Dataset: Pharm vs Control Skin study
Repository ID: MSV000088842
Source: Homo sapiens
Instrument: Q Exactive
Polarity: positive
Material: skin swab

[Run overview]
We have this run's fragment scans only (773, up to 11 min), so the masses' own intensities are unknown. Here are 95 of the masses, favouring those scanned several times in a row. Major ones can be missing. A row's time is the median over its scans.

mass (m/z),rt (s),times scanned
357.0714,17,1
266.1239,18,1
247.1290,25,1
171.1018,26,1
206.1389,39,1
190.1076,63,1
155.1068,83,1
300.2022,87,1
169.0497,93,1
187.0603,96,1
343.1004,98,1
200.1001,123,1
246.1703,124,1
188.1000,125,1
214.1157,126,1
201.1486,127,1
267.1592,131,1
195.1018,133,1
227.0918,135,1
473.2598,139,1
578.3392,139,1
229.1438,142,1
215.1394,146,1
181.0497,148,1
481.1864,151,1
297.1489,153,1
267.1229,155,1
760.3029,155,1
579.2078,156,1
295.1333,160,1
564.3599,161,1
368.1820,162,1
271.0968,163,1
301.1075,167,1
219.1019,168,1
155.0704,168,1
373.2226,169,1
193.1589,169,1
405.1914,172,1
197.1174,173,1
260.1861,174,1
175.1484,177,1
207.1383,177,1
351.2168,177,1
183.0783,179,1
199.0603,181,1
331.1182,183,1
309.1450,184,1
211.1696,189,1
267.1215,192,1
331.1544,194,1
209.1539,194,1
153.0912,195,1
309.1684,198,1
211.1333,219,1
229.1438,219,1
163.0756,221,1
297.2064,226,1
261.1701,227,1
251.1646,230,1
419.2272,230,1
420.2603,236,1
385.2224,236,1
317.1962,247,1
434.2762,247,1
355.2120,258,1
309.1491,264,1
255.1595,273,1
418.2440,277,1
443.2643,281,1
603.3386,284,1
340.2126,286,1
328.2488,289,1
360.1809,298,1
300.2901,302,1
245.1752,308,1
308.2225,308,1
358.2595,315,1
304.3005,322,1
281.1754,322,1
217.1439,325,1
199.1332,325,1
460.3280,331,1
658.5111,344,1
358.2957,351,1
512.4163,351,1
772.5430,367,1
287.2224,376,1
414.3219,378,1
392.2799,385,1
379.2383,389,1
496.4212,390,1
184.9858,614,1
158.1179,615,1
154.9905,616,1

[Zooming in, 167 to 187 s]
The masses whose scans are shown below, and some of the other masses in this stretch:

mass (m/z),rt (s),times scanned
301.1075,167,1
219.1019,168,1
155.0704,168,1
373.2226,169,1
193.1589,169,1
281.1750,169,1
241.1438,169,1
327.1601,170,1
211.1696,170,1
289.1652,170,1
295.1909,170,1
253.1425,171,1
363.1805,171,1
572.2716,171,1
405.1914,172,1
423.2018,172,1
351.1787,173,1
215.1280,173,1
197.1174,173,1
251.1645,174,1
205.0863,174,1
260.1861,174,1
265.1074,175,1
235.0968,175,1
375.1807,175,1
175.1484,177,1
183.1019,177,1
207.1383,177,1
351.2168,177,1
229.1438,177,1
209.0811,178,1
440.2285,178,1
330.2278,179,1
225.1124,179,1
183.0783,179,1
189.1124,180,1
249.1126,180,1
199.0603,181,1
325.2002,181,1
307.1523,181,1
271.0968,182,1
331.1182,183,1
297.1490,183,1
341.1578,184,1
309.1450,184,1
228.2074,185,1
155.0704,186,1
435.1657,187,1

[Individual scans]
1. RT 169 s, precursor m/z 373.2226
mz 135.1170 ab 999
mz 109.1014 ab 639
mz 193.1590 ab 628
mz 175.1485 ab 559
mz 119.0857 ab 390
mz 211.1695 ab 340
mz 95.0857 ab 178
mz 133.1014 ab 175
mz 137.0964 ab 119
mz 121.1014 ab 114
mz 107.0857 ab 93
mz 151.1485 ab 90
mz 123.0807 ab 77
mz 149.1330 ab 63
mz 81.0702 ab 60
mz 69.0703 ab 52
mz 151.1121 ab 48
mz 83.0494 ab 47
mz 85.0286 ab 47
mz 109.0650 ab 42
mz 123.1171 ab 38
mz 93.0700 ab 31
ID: Ion C19H33O7+, likely [M+H]+ of C19H32O7; structure open. Class: Fatty Acyls.
Chance of each structure for C19H32O7 [M+H]+:
CC1=CC(=O)CC(C)(C)C1CCC(C)OC1OC(CO)C(O)C(O)C1O: 12%
other: 88%
Peak assignments:
69.0703 C5H9+
81.0702 C6H9+
83.0494 C5H7O+
85.0286 C4H5O2+
95.0857 C7H11+
107.0857 C8H11+
109.0650 C7H9O+
109.1014 C8H13+
119.0857 C9H11+
121.1014 C9H13+
123.0807 C8H11O+
133.1014 C10H13+
135.1170 C10H15+
137.0964 C9H13O+
149.1330 C11H17+
151.1121 C10H15O+
151.1485 C11H19+
175.1485 C13H19+
193.1590 C13H21O+
211.1695 C13H23O2+

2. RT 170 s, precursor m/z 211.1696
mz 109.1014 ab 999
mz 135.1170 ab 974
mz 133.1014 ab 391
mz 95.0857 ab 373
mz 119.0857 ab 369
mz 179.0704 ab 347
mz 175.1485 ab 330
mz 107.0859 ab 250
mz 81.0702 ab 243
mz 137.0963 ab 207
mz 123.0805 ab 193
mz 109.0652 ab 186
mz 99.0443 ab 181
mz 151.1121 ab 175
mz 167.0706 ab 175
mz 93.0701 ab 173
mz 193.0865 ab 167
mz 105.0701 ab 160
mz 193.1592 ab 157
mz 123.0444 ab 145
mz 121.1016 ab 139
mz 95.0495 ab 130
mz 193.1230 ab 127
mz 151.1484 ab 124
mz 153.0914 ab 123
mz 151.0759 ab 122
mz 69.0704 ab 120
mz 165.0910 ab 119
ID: Ion C13H23O2+, likely [M+H]+ of C13H22O2; structure open.
Peak assignments:
69.0704 C5H9+
81.0702 C6H9+
93.0701 C7H9+
95.0495 C6H7O+
95.0857 C7H11+
99.0443 C5H7O2+
105.0701 C8H9+
107.0859 C8H11+
109.0652 C7H9O+
109.1014 C8H13+
121.1016 C9H13+ loss of C4H10O2
123.0805 C8H11O+ loss of C5H12O
133.1014 C10H13+
135.1170 C10H15+ loss of C3H8O2
137.0963 C9H13O+ loss of C4H10O
151.1121 C10H15O+ loss of C3H8O
151.1484 C11H19+ loss of C2H4O2
153.0914 C9H13O2+ loss of C4H10
175.1485 C13H19+ loss of 2 H2O
193.1592 C13H21O+ loss of H2O

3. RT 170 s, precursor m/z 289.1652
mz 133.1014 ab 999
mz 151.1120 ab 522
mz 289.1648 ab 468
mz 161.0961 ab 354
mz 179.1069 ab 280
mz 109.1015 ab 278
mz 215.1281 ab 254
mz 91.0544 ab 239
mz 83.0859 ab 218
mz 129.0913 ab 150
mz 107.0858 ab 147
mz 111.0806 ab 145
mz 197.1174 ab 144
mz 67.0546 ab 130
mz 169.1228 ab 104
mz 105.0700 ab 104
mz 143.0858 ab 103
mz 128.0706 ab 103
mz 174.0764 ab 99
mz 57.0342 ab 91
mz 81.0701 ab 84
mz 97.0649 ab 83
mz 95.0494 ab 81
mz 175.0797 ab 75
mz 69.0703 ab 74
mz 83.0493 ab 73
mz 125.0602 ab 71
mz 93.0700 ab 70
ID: Tentatively the lipid MG 11:2;O2 (C14H24O6, [M+H]+).
Peak assignments:
57.0342 C3H5O+
67.0546 C5H7+
69.0703 C5H9+
81.0701 C6H9+
83.0493 C5H7O+
83.0859 C6H11+
91.0544 C7H7+
93.0700 C7H9+
95.0494 C6H7O+
97.0649 C6H9O+
105.0700 C8H9+
107.0858 C8H11+
109.1015 C8H13+
111.0806 C7H11O+
125.0602 C7H9O2+
129.0913 C7H13O2+
133.1014 C10H13+
143.0858 C11H11+
151.1120 C10H15O+
161.0961 C11H13O+
169.1228 C10H17O2+
179.1069 C11H15O2+
197.1174 C11H17O3+ loss of C3H8O3
215.1281 C11H19O4+ loss of C3H6O2
289.1648 precursor

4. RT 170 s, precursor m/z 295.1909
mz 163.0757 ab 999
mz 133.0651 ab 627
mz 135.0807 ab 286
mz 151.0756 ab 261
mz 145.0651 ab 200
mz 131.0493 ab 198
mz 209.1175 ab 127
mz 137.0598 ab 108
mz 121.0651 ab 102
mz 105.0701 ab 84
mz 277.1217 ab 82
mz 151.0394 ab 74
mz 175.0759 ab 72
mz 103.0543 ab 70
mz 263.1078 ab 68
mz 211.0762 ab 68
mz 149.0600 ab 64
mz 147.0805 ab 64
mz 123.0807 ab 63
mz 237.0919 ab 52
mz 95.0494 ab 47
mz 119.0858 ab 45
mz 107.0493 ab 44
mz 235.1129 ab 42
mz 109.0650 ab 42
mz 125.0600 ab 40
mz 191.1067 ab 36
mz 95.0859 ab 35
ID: Ion C17H27O4+, likely [M+H]+ of C17H26O4; structure open.
Chance of each structure for C17H26O4 [M+H]+:
6-Gingerol, CCCCCC(O)CC(=O)CCc1ccc(O)c(OC)c1: 28%
other: 72%
Peak assignments:
95.0494 C6H7O+
103.0543 C8H7+
105.0701 C8H9+
107.0493 C7H7O+
109.0650 C7H9O+
119.0858 C9H11+
121.0651 C8H9O+
123.0807 C8H11O+
131.0493 C9H7O+
133.0651 C9H9O+
135.0807 C9H11O+
137.0598 C8H9O2+
145.0651 C10H9O+
147.0805 C10H11O+
149.0600 C9H9O2+
151.0394 C8H7O3+
151.0756 C9H11O2+
163.0757 C10H11O2+
209.1175 C12H17O3+ loss of C5H10O

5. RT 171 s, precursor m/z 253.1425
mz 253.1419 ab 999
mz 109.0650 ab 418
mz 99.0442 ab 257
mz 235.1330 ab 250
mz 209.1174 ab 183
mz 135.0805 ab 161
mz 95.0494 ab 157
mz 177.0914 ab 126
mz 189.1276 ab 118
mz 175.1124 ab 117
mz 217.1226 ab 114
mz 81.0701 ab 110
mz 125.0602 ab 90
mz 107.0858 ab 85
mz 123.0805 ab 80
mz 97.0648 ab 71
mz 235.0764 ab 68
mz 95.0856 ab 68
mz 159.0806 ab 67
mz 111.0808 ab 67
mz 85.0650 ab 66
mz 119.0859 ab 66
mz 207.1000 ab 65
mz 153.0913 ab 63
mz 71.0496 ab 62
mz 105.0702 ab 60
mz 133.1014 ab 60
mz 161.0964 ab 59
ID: Precursor loses H2O to 235.1330, C2H6O to 207.1000, CH2O2 + H2O to 189.1276. By mass alone: 153.0913 C9H13O2+, 135.0805 C9H11O+, 133.1014 C10H13+, 125.0602 C7H9O2+, 123.0805 C8H11O+, 119.0859 C9H11+, 111.0808 C7H11O+, 109.0650 C7H9O+, 107.0858 C8H11+, 105.0702 C8H9+, 99.0442 C5H7O2+, 97.0648 C6H9O+, 95.0856 C7H11+, 95.0494 C6H7O+, 85.0650 C5H9O+, 81.0701 C6H9+, 71.0496 C4H7O+.

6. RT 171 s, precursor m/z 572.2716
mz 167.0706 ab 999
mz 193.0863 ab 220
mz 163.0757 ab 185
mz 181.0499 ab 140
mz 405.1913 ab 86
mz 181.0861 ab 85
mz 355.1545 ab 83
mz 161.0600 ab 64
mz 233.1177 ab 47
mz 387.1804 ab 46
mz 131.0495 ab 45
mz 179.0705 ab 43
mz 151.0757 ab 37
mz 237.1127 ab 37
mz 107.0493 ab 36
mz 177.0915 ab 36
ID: Tentatively Ssioriside, COc1cc(CC(CO)C(COC2OCC(O)C(O)C2O)Cc2cc(OC)c(O)c(OC)c2)cc(OC)c1O or a related isomer (C27H38O12, [M+NH4]+). Class: Lignan glycosides.
Peak assignments:
131.0495 C9H7O+
161.0600 C10H9O2+
163.0757 C10H11O2+
167.0706 C9H11O3+
179.0705 C10H11O3+
181.0499 C9H9O4+
181.0861 C10H13O3+
193.0863 C11H13O3+
233.1177 C14H17O3+
405.1913 C22H29O7+

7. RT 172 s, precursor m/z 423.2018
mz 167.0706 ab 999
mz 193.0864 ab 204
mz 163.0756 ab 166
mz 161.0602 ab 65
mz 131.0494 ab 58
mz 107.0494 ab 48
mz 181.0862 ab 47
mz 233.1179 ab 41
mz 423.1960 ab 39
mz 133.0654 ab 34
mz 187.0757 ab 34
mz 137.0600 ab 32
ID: [M+H]+ of C22H30O8; best candidate, uncertain: 5,5'-Dimethoxysecoisolariciresinol, COc1cc(CC(CO)C(CO)Cc2cc(OC)c(O)c(OC)c2)cc(OC)c1O. Class: Dibenzylbutane lignans.
Chance of each structure for C22H30O8 [M+H]+:
5,5'-Dimethoxysecoisolariciresinol, COc1cc(CC(CO)C(CO)Cc2cc(OC)c(O)c(OC)c2)cc(OC)c1O: 56%
COc1cc(CC(O)C(O)CC(O)CCc2cc(OC)c(O)c(OC)c2)ccc1O: 4%
other: 40%
Peak assignments:
107.0494 C7H7O+
131.0494 C9H7O+
161.0602 C10H9O2+
163.0756 C10H11O2+
167.0706 C9H11O3+
181.0862 C10H13O3+
193.0864 C11H13O3+
233.1179 C14H17O3+

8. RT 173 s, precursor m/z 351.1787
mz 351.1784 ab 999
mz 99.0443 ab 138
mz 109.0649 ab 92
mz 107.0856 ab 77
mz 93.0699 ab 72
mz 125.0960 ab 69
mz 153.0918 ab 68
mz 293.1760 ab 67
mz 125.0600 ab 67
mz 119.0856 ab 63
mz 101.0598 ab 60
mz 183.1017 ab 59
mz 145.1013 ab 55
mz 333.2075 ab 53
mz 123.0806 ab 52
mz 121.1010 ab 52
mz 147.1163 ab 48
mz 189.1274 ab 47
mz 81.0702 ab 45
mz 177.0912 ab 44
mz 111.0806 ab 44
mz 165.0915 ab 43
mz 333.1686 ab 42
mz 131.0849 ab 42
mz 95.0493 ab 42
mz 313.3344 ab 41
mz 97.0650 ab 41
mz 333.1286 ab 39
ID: Ion C17H28NaO6+, likely [M+Na]+ of C17H28O6; structure open. This scan alone may not settle the call.
Peak assignments:
81.0702 C6H9+
93.0699 C7H9+
95.0493 C6H7O+
97.0650 C6H9O+
99.0443 C5H7O2+
101.0598 C5H9O2+
107.0856 C8H11+
109.0649 C7H9O+
111.0806 C7H11O+
119.0856 C9H11+
121.1010 C9H13+
123.0806 C8H11O+
125.0600 C7H9O2+
125.0960 C8H13O+
131.0849 C10H11+
145.1013 C11H13+
147.1163 C11H15+
153.0918 C9H13O2+
165.0915 C10H13O2+
177.0912 C11H13O2+
183.1017 C10H15O3+
189.1274 C13H17O+
293.1760 C17H25O4+
333.1686 C17H26NaO5+ loss of H2O
351.1784 precursor

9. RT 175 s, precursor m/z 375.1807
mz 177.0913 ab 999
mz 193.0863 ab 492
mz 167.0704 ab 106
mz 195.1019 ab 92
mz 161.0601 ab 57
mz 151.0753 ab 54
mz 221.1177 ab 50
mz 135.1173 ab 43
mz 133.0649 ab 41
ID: Ion C21H27O6+, likely [M+H]+ of C21H26O6; structure open.
Chance of each structure for C21H26O6 [M+H]+:
Hexahydrocurcumin, COc1cc(CCC(=O)CC(O)CCc2ccc(O)c(OC)c2)ccc1O: 5%
CC=Cc1cc(OC)c(O)c(C(CO)Cc2cc(OC)c(O)c(OC)c2)c1: 4%
COc1cc(C2Oc3c(OC)cc(CCCO)cc3C2C)cc(OC)c1O (in silico): 4%
other: 87%
Peak assignments:
133.0649 C9H9O+
135.1173 C10H15+
151.0753 C9H11O2+
161.0601 C10H9O2+
167.0704 C9H11O3+
177.0913 C11H13O2+
193.0863 C11H13O3+
195.1019 C11H15O3+
221.1177 C13H17O3+

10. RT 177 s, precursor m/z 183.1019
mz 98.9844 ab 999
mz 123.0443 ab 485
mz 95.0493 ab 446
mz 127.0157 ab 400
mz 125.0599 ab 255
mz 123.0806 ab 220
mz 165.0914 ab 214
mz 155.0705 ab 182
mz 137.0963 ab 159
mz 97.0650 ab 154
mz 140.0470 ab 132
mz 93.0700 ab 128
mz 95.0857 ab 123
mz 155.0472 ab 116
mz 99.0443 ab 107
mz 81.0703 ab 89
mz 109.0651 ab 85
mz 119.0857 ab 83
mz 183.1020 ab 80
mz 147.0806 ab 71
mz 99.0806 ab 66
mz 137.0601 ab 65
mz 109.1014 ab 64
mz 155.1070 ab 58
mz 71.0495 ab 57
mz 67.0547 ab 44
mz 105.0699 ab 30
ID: Ion formula C10H15O3+; adduct and structure open.
Peak assignments:
67.0547 C5H7+
71.0495 C4H7O+
81.0703 C6H9+
93.0700 C7H9+ loss of C3H6O3
95.0493 C6H7O+ loss of C4H8O2
95.0857 C7H11+ loss of C3H4O3
97.0650 C6H9O+ loss of C4H6O2
99.0443 C5H7O2+ loss of C5H8O
99.0806 C6H11O+ loss of C4H4O2
109.0651 C7H9O+ loss of C3H6O2
109.1014 C8H13+ loss of C2H2O3
119.0857 C9H11+ loss of CH2O2 + H2O
123.0443 C7H7O2+ loss of C3H8O
123.0806 C8H11O+ loss of C2H4O2
125.0599 C7H9O2+ loss of C3H6O
137.0601 C8H9O2+ loss of C2H6O
137.0963 C9H13O+ loss of CH2O2
140.0470 C7H8O3+•
147.0806 C10H11O+ loss of 2 H2O
155.0705 C8H11O3+ loss of C2H4
155.1070 C9H15O2+ loss of CO
165.0914 C10H13O2+ loss of H2O
183.1020 precursor

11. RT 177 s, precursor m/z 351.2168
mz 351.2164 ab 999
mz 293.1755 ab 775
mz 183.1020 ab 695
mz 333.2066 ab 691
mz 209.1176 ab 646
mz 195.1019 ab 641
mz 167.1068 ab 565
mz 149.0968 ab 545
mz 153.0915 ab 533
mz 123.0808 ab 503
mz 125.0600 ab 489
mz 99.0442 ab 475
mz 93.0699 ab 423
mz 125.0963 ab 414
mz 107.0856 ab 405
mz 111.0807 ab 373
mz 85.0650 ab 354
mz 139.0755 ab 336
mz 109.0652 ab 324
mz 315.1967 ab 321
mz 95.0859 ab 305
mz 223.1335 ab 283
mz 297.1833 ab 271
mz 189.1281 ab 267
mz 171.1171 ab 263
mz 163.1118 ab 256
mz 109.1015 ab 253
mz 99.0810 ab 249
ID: Ion formula C20H31O5+; adduct and structure open. This scan alone may not settle the call.
Peak assignments:
85.0650 C5H9O+
93.0699 C7H9+
95.0859 C7H11+
99.0442 C5H7O2+
99.0810 C6H11O+
107.0856 C8H11+
109.0652 C7H9O+
109.1015 C8H13+
111.0807 C7H11O+
123.0808 C8H11O+
125.0600 C7H9O2+
125.0963 C8H13O+
139.0755 C8H11O2+
149.0968 C10H13O+
153.0915 C9H13O2+
163.1118 C11H15O+
167.1068 C10H15O2+
171.1171 C13H15+
183.1020 C10H15O3+
189.1281 C13H17O+
195.1019 C11H15O3+
209.1176 C12H17O3+
223.1335 C13H19O3+
293.1755 C17H25O4+ loss of C3H6O
315.1967 C20H27O3+ loss of 2 H2O
333.2066 C20H29O4+ loss of H2O
351.2164 precursor

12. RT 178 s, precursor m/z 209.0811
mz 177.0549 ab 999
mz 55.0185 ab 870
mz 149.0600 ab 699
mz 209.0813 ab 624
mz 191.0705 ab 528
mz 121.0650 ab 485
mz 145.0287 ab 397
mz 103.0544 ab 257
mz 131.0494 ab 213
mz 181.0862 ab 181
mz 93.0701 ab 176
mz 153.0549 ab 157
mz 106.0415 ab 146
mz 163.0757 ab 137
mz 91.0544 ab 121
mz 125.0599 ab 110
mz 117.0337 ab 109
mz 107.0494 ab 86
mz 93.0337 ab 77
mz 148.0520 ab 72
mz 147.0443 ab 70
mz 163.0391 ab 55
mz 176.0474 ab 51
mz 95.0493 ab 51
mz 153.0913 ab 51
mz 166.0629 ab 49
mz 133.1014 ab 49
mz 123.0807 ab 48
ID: Likely Sinapaldehyde, COc1cc(C=CC=O)cc(OC)c1O (C11H12O4, [M+H]+). Class: Phenols.
Chance of each structure for C11H12O4 [M+H]+:
Sinapaldehyde, COc1cc(C=CC=O)cc(OC)c1O: 84%
other: 16%
Peak assignments:
55.0185 C3H3O+
91.0544 C7H7+ benzyl/tropylium
93.0337 C6H5O+
93.0701 C7H9+
95.0493 C6H7O+
103.0544 C8H7+
106.0415 C7H6O+•
107.0494 C7H7O+
117.0337 C8H5O+ loss of C3H8O3
121.0650 C8H9O+ loss of C3H4O3
123.0807 C8H11O+ loss of C3H2O3
125.0599 C7H9O2+ loss of C4H4O2
131.0494 C9H7O+ loss of C2H6O3
145.0287 C9H5O2+
147.0443 C9H7O2+ coumaroyl acylium
149.0600 C9H9O2+ loss of C2H4O2
153.0549 C8H9O3+ from *c1cc(OC)c(O)c(OC)c1
153.0913 C9H13O2+ loss of C2O2
163.0391 C9H7O3+ caffeoyl acylium
163.0757 C10H11O2+ loss of CH2O2
177.0549 C10H9O3+ feruloyl acylium
181.0862 C10H13O3+ loss of CO
191.0705 C11H11O3+ loss of H2O
209.0813 precursor

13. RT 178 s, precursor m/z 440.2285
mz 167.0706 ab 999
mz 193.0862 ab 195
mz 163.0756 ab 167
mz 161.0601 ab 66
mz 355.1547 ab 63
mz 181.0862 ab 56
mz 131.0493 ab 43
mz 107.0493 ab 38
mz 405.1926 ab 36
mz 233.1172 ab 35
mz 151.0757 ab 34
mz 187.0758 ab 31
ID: [M+NH4]+ of C22H30O8; best candidate, uncertain: 5,5'-Dimethoxysecoisolariciresinol, COc1cc(CC(CO)C(CO)Cc2cc(OC)c(O)c(OC)c2)cc(OC)c1O. Class: Dibenzylbutane lignans.
Chance of each structure for C22H30O8 [M+NH4]+:
5,5'-Dimethoxysecoisolariciresinol, COc1cc(CC(CO)C(CO)Cc2cc(OC)c(O)c(OC)c2)cc(OC)c1O: 54%
other: 46%
Peak assignments:
131.0493 C9H7O+
161.0601 C10H9O2+
163.0756 C10H11O2+
167.0706 C9H11O3+
181.0862 C10H13O3+
193.0862 C11H13O3+
355.1547 C21H23O5+

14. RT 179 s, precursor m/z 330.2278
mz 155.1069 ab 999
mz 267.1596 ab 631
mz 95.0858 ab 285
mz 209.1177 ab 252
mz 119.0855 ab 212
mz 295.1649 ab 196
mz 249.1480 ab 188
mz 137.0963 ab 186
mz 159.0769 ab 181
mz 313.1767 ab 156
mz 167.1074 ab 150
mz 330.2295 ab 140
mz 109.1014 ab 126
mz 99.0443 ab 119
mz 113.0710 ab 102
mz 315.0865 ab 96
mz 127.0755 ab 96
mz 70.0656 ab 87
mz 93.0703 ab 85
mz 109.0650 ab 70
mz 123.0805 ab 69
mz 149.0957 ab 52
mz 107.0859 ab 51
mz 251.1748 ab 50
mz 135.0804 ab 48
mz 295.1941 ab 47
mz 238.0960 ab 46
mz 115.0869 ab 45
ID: Ion C17H32NO5+, likely [M+NH4]+ of C17H28O5; structure open.
Chance of each structure for C17H28O5 [M+NH4]+:
Arteether, CCOC1OC2OC3(C)CCC4C(C)CCC(C1C)C24OO3: 15%
other: 85%
Peak assignments:
93.0703 C7H9+
95.0858 C7H11+
99.0443 C5H7O2+
107.0859 C8H11+
109.0650 C7H9O+
109.1014 C8H13+
119.0855 C9H11+
123.0805 C8H11O+
127.0755 C7H11O2+
135.0804 C9H11O+
137.0963 C9H13O+
149.0957 C10H13O+
155.1069 C9H15O2+
167.1074 C10H15O2+
249.1480 C15H21O3+
267.1596 C15H23O4+
330.2295 precursor

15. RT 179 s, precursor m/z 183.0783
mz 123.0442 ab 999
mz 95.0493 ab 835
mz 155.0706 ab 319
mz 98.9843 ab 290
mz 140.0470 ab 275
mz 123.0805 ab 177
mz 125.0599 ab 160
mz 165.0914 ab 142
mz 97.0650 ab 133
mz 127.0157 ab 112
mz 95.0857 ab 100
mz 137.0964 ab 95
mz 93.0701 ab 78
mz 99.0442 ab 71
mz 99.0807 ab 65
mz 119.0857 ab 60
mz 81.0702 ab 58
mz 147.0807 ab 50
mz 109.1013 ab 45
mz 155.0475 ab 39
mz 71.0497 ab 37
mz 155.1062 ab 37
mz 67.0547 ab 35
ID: Ion formula C6H16O4P+; adduct and structure open. Some main peaks are unassigned, so the spectrum may be mixed.

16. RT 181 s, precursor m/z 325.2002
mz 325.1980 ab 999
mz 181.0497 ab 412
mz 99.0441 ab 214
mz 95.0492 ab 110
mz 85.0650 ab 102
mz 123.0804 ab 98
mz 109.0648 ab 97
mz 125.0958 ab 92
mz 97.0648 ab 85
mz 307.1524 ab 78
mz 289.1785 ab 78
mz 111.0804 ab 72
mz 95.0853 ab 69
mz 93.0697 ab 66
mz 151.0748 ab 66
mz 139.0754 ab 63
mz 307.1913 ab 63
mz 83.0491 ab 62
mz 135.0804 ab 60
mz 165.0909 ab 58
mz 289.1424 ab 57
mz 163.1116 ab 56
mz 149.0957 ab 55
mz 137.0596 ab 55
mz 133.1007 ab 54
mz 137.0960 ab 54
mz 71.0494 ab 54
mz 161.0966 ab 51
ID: Precursor loses 2 H2O to 289.1785. By mass alone: 163.1116 C11H15O+, 137.0960 C9H13O+, 135.0804 C9H11O+, 125.0958 C8H13O+, 123.0804 C8H11O+, 111.0804 C7H11O+, 109.0648 C7H9O+, 99.0441 C5H7O2+, 97.0648 C6H9O+, 95.0853 C7H11+, 95.0492 C6H7O+, 93.0697 C7H9+, 85.0650 C5H9O+, 83.0491 C5H7O+, 71.0494 C4H7O+.

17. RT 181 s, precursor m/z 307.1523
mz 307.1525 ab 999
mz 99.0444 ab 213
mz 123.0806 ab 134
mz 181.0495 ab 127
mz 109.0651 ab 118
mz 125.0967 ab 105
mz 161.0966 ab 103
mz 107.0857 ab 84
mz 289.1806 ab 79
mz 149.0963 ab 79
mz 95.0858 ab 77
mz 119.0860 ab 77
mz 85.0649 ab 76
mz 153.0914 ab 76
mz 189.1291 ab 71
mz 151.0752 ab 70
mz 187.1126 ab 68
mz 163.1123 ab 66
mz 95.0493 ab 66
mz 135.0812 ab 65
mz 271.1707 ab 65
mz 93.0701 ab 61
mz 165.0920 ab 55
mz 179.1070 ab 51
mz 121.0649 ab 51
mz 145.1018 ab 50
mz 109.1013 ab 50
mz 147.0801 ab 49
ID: Ion C15H24NaO5+, likely [M+Na]+ of C15H24O5; structure open.
Peak assignments:
85.0649 C5H9O+
93.0701 C7H9+
95.0493 C6H7O+
95.0858 C7H11+
99.0444 C5H7O2+
107.0857 C8H11+
109.0651 C7H9O+
109.1013 C8H13+
119.0860 C9H11+
121.0649 C8H9O+
123.0806 C8H11O+
125.0967 C8H13O+
135.0812 C9H11O+
145.1018 C11H13+
147.0801 C10H11O+
149.0963 C10H13O+
151.0752 C9H11O2+
153.0914 C9H13O2+
161.0966 C11H13O+
163.1123 C11H15O+
165.0920 C10H13O2+
179.1070 C11H15O2+
181.0495 C9H9O4+
187.1126 C13H15O+
307.1525 precursor

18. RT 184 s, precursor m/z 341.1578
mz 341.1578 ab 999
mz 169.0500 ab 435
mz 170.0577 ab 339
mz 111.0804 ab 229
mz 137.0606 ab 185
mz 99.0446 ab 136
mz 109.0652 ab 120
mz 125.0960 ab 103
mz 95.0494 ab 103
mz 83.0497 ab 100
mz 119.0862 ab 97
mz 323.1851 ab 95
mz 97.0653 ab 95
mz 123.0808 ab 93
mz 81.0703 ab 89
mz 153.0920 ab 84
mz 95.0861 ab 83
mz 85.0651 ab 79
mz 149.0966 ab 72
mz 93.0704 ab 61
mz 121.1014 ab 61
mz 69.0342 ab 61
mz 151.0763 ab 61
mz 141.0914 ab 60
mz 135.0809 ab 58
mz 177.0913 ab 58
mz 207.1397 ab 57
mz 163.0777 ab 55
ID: Ion formula probably C15H26NaO7+. This ion alone may not settle the call.
Peak assignments:
69.0342 C4H5O+
81.0703 C6H9+
83.0497 C5H7O+
85.0651 C5H9O+
93.0704 C7H9+
95.0494 C6H7O+
95.0861 C7H11+
97.0653 C6H9O+
99.0446 C5H7O2+
109.0652 C7H9O+
111.0804 C7H11O+
119.0862 C9H11+
121.1014 C9H13+
123.0808 C8H11O+
125.0960 C8H13O+
135.0809 C9H11O+
137.0606 C8H9O2+
141.0914 C8H13O2+
149.0966 C10H13O+
151.0763 C9H11O2+
153.0920 C9H13O2+
169.0500 C8H9O4+
170.0577 C8H10O4+•
177.0913 C11H13O2+
341.1578 precursor

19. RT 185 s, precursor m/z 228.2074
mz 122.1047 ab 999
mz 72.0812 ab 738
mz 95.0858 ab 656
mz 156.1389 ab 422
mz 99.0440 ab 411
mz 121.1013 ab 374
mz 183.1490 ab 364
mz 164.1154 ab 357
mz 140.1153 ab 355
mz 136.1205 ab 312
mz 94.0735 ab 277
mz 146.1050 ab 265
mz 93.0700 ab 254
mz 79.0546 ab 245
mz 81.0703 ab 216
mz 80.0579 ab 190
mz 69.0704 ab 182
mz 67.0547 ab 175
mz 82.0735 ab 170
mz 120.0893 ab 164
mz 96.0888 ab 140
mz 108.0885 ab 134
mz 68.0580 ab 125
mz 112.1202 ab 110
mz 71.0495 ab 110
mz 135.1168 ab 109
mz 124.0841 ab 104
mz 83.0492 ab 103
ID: Ion formula probably C12H26N3O+. This scan alone may not settle the call.

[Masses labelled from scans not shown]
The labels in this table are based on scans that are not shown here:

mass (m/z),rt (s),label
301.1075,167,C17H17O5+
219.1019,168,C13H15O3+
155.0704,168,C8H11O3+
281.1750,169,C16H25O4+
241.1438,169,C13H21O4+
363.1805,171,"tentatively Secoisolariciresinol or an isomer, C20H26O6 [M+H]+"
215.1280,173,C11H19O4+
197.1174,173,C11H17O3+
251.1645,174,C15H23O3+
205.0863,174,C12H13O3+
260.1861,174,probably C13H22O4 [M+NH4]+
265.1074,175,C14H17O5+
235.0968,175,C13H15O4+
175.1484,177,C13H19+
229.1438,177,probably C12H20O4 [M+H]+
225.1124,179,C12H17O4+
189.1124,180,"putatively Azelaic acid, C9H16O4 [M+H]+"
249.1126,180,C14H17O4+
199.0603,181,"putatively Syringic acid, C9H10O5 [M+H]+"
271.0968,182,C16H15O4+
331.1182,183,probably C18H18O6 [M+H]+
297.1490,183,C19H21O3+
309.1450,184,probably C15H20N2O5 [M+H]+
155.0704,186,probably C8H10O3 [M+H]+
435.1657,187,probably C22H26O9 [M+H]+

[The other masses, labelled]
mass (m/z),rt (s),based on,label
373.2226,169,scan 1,probably C19H32O7 [M+H]+
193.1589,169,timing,probably [M+H-H2O]+ of the molecule that gives 211.1696 (C13H22O2)
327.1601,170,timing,probably [M+H-2H2O]+ of the molecule that gives 363.1805 (tentatively Secoisolariciresinol or an isomer)
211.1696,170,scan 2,probably C13H22O2 [M+H]+
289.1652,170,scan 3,"tentatively MG 11:2;O2, C14H24O6 [M+H]+"
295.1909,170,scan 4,probably C17H26O4 [M+H]+
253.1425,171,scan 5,unknown
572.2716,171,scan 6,"tentatively Ssioriside or an isomer, C27H38O12 [M+NH4]+"
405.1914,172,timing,"probably [M+H-H2O]+ of the molecule that gives 423.2018 (tentatively 5,5'-Dimethoxysecoisolariciresinol)"
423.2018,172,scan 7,"tentatively 5,5'-Dimethoxysecoisolariciresinol, C22H30O8 [M+H]+"
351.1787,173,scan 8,probably C17H28O6 [M+Na]+
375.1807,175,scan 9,probably C21H26O6 [M+H]+
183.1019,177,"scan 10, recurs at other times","C10H15O3+ (perhaps background, or a peak's tail)"
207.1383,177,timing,probably [M+H-2H2O]+ of the molecule that gives 260.1861 (C13H22O4)
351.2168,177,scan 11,probably C20H31O5+
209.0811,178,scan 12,"likely Sinapaldehyde, C11H12O4 [M+H]+"
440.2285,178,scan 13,"tentatively 5,5'-Dimethoxysecoisolariciresinol, C22H30O8 [M+NH4]+"
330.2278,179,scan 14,probably C17H28O5 [M+NH4]+
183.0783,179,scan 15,probably C6H16O4P+ (the spectrum may be mixed)
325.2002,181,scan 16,unknown
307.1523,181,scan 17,probably C15H24O5 [M+Na]+
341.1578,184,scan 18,tentatively C15H26NaO7+
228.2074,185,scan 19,tentatively C12H26N3O+

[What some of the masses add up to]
- At 170 s, 2 masses probably come from one molecule, C13H22O2: 211.1696 [M+H]+ and 193.1589 [M+H-H2O]+.
- At 171 s, 2 masses probably come from one molecule, tentatively Secoisolariciresinol or an isomer (C20H26O6): 363.1805 [M+H]+ and 327.1601 [M+H-2H2O]+.
- At 172 s, 2 masses probably come from one molecule, tentatively 5,5'-Dimethoxysecoisolariciresinol (C22H30O8): 423.2018 [M+H]+ and 405.1914 [M+H-H2O]+.
- At 174 s, 2 masses probably come from one molecule, C13H22O4: 260.1861 [M+NH4]+ and 207.1383 [M+H-2H2O]+.